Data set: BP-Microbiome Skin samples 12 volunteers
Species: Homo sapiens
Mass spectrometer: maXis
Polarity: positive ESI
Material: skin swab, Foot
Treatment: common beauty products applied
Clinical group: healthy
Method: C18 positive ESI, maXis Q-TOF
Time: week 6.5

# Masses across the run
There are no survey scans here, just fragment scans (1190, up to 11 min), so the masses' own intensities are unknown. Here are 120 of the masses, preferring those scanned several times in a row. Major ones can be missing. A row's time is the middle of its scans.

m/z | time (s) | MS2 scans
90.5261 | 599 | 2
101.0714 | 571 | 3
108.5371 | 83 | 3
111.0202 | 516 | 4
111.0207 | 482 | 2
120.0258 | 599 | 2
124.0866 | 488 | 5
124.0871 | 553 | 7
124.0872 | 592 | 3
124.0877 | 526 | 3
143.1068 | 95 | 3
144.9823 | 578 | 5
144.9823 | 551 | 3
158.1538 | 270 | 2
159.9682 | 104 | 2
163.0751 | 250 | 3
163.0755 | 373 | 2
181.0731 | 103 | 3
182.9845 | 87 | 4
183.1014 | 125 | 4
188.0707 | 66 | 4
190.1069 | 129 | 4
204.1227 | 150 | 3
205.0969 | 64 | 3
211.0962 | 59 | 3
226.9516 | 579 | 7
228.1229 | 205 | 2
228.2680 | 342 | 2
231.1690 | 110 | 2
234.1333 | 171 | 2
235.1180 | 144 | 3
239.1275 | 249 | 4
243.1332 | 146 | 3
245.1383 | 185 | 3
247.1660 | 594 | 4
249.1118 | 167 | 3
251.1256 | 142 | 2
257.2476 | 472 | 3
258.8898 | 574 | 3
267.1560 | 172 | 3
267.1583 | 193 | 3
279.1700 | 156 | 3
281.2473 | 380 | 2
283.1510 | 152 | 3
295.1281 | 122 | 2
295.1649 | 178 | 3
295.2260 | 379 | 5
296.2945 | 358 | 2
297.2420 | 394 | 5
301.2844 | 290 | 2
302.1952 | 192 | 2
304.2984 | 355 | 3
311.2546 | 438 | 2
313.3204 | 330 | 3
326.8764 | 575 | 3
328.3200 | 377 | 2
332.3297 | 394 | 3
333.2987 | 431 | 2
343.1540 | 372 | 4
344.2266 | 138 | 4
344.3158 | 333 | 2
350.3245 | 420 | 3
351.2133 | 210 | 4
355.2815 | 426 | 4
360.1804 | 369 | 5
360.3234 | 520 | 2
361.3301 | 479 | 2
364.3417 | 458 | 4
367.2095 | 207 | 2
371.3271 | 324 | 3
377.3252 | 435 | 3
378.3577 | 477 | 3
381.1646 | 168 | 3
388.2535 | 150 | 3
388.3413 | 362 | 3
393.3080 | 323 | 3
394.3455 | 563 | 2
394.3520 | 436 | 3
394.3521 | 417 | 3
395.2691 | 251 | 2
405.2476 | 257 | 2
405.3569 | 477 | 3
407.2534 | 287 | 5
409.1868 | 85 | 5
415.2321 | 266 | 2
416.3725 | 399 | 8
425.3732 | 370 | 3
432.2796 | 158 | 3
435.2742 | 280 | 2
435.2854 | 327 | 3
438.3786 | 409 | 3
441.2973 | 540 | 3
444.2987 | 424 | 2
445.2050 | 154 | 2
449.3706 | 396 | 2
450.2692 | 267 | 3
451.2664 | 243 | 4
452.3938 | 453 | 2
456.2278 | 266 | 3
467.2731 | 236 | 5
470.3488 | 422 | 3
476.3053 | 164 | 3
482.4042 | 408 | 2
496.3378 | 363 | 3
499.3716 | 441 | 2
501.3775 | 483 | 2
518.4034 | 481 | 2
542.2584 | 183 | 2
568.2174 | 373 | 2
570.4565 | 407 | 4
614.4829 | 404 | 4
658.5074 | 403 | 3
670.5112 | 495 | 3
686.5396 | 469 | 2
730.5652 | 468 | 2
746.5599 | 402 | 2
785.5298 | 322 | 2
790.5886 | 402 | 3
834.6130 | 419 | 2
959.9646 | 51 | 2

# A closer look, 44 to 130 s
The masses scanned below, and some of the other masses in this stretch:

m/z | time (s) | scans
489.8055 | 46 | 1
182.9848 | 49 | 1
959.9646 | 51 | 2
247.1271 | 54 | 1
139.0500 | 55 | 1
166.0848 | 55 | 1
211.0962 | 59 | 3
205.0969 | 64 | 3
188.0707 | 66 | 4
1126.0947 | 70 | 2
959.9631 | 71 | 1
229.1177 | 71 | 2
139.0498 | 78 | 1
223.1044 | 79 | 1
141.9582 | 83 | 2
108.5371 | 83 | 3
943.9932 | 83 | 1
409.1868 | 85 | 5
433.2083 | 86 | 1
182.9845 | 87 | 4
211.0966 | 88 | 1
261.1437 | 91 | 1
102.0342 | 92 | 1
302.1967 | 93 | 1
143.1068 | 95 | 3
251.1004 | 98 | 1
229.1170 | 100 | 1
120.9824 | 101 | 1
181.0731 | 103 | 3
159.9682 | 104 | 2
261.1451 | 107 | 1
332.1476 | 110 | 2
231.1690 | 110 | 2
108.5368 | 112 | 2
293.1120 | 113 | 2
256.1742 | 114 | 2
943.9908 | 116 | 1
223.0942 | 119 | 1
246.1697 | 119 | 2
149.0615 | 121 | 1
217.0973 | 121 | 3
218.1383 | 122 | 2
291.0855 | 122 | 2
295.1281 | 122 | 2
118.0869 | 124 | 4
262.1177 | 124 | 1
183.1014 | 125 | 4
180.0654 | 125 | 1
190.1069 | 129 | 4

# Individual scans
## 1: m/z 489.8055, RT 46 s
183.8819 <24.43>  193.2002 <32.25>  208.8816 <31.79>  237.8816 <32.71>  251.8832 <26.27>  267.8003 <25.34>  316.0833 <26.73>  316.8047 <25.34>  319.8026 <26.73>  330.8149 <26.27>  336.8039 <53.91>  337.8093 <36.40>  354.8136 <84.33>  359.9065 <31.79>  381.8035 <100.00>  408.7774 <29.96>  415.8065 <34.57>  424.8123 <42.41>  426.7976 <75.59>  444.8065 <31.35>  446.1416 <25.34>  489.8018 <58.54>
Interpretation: Mass differences fit C2H2O3 to 415.8065. Formula: undetermined. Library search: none.

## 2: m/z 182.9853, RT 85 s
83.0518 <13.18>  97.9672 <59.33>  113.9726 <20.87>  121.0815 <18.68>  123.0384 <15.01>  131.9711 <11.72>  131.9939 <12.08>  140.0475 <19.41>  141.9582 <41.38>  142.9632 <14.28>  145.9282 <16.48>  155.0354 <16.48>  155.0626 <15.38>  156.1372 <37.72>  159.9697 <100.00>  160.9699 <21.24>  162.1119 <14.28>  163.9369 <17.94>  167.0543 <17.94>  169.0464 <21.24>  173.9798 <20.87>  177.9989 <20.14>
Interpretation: Likely inorganic or metal-containing ion. A better scan would help confirm this. (p = 0.78)

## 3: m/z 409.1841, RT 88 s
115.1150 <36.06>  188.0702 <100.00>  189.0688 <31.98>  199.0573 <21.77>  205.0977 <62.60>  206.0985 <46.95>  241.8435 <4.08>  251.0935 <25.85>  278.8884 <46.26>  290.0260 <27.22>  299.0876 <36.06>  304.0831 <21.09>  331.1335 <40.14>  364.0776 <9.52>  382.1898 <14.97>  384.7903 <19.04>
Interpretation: Ion formula probably C22H25N4O4+. A better scan would help confirm this. (p = 0.72)

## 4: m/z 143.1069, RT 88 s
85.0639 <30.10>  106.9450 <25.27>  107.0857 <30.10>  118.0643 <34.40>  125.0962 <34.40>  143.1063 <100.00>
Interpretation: Mass differences fit H2O to 125.0962, 2 H2O to 107.0857. Ion C8H15O2+, likely [M+H]+ of C8H14O2; structure open. (p = 0.89).
Possible structures for C8H14O2 [M+H]+ (probability): 3-methyl-1,4-dioxaspiro[4.4]nonane, CC1COC2(CCCC2)O1 18% | 1-(2-methyloxolan-2-yl)prop-2-en-1-ol, C=CC(O)C1(C)CCCO1 5% | 1-methyl-2-methylidenecyclohexane-1,4-diol, C=C1CC(O)CCC1(C)O 4% | not listed 73%

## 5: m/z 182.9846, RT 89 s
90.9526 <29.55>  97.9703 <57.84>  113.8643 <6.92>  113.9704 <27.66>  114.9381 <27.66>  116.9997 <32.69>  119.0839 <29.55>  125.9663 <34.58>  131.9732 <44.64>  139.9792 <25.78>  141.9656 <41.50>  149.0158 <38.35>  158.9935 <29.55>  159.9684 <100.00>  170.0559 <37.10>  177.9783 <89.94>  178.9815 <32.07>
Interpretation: Likely inorganic or metal-containing ion. A better scan would help confirm this. (p = 0.78)

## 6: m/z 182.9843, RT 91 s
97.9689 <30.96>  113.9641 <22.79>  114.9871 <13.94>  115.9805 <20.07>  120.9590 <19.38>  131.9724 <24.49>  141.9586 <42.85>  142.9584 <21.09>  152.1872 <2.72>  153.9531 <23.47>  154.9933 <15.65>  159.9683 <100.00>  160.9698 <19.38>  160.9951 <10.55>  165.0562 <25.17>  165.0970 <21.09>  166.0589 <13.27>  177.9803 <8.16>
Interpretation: Likely inorganic or metal-containing ion. (p = 0.80)

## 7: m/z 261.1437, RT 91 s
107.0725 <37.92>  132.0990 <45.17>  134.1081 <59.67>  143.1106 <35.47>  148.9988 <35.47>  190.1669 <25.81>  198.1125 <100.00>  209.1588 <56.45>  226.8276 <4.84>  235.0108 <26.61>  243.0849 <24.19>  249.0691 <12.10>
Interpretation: Ion formula probably C11H21N2O5+. A better scan would help confirm this.

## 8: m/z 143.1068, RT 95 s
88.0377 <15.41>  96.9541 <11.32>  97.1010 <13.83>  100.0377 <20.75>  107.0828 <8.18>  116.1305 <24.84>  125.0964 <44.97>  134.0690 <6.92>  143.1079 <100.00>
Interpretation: Mass differences fit H2O to 125.0964, CH2O2 to 97.1010. Ion C8H15O2+, likely [M+H]+ of C8H14O2; structure open.

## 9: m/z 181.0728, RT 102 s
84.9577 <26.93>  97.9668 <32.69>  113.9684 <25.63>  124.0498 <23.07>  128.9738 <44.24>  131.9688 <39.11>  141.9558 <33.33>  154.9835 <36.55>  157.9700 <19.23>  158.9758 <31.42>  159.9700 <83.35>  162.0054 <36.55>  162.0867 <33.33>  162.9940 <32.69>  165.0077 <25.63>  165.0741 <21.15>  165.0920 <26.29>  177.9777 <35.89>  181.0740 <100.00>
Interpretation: Likely inorganic or metal-containing ion. A better scan would help confirm this. (p = 0.76)

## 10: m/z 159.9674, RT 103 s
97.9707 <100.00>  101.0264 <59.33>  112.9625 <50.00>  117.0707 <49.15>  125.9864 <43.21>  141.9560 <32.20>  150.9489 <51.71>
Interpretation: Likely inorganic or metal-containing ion. A better scan would help confirm this. (p = 0.76)

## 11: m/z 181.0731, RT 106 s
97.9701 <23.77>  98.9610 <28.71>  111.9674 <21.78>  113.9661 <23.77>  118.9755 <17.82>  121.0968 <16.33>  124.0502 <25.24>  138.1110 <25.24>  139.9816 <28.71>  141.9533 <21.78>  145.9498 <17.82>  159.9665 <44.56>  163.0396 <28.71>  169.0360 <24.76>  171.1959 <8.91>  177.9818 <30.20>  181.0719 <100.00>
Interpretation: Likely inorganic or metal-containing ion. A better scan would help confirm this. (p = 0.77)

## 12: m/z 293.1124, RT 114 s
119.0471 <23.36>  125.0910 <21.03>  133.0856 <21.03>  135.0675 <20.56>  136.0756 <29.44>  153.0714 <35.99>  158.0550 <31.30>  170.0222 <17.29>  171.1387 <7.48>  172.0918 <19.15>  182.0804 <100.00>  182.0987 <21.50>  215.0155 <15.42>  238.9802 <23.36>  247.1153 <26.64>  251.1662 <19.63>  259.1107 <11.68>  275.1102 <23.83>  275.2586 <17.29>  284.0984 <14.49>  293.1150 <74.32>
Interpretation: Ion formula probably C14H17N2O5+. A better scan would help confirm this.

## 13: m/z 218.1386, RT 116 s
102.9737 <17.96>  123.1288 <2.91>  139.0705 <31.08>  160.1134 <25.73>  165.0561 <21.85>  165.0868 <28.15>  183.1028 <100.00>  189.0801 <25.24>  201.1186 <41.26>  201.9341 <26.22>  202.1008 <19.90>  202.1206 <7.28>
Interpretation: Ion formula probably C10H20NO4+. Some main peaks are unassigned, so the spectrum may be mixed.

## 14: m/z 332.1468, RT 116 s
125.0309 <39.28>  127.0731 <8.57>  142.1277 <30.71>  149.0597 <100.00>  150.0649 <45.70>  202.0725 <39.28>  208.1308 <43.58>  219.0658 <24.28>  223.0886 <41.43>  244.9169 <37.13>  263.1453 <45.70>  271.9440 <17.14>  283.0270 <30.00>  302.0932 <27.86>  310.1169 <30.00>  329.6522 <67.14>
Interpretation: Ion formula probably C18H22NO5+. A better scan would help confirm this. Some main peaks are unassigned, so the spectrum may be mixed.

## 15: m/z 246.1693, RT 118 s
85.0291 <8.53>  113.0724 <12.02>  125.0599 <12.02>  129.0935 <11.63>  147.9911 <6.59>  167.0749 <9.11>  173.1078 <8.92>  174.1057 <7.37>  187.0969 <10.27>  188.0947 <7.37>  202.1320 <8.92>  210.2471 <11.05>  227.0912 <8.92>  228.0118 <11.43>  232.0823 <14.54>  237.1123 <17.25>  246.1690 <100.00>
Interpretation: Mass differences fit C3H9N to 187.0969. Ion formula probably C12H24NO4+. A better scan would help confirm this.

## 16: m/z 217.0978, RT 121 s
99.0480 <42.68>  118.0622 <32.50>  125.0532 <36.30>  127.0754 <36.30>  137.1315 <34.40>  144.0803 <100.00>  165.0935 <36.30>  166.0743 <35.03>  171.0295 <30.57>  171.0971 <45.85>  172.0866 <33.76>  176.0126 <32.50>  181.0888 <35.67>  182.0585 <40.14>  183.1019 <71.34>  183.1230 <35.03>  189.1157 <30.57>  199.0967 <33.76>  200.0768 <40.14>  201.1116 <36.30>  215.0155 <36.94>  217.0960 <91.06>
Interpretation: Ion formula probably C12H13N2O2+. Some main peaks are unassigned, so the spectrum may be mixed.

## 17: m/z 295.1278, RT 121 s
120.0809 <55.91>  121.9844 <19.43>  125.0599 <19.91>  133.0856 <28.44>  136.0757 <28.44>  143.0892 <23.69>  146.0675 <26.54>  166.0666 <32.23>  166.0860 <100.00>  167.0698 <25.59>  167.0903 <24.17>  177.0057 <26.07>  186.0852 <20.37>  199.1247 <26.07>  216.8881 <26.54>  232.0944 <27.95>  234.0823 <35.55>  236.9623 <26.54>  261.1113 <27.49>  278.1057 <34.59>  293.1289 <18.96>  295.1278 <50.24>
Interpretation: Mass differences fit C5H7NO3 to 166.0860. [M+H]+ of C14H18N2O5; best candidate, uncertain: Glutamylphenylalanine, NC(CCC(=O)NC(Cc1ccccc1)C(=O)O)C(=O)O.

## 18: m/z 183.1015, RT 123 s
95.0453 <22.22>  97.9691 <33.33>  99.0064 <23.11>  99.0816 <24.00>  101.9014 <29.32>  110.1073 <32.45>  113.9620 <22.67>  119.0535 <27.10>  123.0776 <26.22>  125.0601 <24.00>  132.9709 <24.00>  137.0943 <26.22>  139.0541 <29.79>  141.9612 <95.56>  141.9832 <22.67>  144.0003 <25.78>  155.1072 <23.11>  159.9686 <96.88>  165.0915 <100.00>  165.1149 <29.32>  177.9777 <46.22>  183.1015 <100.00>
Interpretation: Mass differences fit H2O to 165.0915, CO to 155.1072. The ion is C10H15O3+. Some main peaks are unassigned, so the spectrum may be mixed.

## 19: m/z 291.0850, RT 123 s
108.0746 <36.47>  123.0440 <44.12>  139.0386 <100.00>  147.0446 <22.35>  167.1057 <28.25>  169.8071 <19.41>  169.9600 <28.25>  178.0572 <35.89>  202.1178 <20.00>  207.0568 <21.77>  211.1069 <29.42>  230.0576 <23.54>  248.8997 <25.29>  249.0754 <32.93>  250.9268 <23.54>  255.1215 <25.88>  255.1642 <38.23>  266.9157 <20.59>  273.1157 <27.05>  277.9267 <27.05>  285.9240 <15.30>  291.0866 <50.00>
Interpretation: Mass differences fit C2H2O to 249.0754. The ion is C15H15O6+. A better scan would help confirm this. Some main peaks are unassigned, so the spectrum may be mixed.

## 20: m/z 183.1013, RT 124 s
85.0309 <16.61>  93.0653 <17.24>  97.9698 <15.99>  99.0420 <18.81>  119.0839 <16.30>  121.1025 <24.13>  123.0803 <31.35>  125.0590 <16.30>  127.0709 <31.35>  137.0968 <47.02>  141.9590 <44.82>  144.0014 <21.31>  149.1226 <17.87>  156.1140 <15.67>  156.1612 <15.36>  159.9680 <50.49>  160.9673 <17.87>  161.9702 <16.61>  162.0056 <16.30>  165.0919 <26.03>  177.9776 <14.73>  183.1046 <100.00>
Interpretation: Mass differences fit CH2O2 to 137.0968, C2H4O2 to 123.0803, CH2O2 + H2O to 119.0839. Fragments with one fitting formula: 121.1025 C9H13+. Formula: undetermined. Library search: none.

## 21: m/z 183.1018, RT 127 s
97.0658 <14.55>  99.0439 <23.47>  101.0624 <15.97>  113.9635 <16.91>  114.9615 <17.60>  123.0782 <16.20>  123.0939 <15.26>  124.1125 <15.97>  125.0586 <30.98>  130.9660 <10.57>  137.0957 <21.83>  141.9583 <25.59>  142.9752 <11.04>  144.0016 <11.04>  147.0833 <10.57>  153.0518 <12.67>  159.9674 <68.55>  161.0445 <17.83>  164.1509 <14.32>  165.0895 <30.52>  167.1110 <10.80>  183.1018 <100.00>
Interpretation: Mass differences fit CH2O2 to 137.0957. The ion is C10H15O3+. Some main peaks are unassigned, so the spectrum may be mixed.

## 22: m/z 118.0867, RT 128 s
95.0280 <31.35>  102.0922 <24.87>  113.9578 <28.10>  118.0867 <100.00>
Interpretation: Ion formula probably C5H12NO2+.

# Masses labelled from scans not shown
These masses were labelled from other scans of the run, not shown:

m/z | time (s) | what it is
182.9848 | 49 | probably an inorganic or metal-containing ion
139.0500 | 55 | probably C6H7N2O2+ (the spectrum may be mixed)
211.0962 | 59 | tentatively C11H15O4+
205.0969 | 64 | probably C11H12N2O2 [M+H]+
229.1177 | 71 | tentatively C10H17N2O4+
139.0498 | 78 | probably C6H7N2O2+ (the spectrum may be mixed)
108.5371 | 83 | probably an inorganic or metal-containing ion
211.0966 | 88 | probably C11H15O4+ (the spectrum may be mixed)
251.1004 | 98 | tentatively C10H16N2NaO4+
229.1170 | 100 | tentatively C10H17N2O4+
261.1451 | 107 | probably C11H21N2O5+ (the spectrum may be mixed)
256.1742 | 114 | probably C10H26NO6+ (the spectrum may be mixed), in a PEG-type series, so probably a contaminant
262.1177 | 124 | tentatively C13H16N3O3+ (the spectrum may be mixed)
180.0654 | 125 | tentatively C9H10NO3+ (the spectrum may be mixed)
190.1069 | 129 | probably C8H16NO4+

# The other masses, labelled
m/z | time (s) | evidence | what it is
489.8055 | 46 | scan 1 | unassigned
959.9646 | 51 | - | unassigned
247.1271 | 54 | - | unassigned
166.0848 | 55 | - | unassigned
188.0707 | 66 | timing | probably [M+H-NH3]+ of the molecule that gives 205.0969 (C11H12N2O2)
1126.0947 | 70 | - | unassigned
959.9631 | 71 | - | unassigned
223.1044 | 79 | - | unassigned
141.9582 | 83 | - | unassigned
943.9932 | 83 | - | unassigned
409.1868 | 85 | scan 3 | tentatively C22H25N4O4+
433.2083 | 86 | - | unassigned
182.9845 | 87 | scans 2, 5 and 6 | probably an inorganic or metal-containing ion
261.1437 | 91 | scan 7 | tentatively C11H21N2O5+
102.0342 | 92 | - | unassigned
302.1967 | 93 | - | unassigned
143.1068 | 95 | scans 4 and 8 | probably C8H14O2 [M+H]+
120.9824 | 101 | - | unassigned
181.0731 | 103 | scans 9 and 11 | probably an inorganic or metal-containing ion
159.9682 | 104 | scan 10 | probably an inorganic or metal-containing ion
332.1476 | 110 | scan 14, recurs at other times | tentatively C18H22NO5+ (the spectrum may be mixed) (perhaps background, or a peak's tail)
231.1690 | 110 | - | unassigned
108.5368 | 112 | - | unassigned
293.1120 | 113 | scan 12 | tentatively C14H17N2O5+
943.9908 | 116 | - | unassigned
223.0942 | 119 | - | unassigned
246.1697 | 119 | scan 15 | tentatively C12H24NO4+
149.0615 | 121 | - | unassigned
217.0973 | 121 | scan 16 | tentatively C12H13N2O2+ (the spectrum may be mixed)
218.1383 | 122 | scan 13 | tentatively C10H20NO4+ (the spectrum may be mixed)
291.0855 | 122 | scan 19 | probably C15H15O6+ (the spectrum may be mixed)
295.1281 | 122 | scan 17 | tentatively Glutamylphenylalanine, C14H18N2O5 [M+H]+
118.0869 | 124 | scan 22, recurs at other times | tentatively C5H12NO2+ (perhaps background, or a peak's tail)
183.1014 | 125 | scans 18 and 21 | probably C10H15O3+ (the spectrum may be mixed)

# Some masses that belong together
- At 64 s, 2 masses probably come from one molecule, C11H12N2O2: 205.0969 [M+H]+ and 188.0707 [M+H-NH3]+.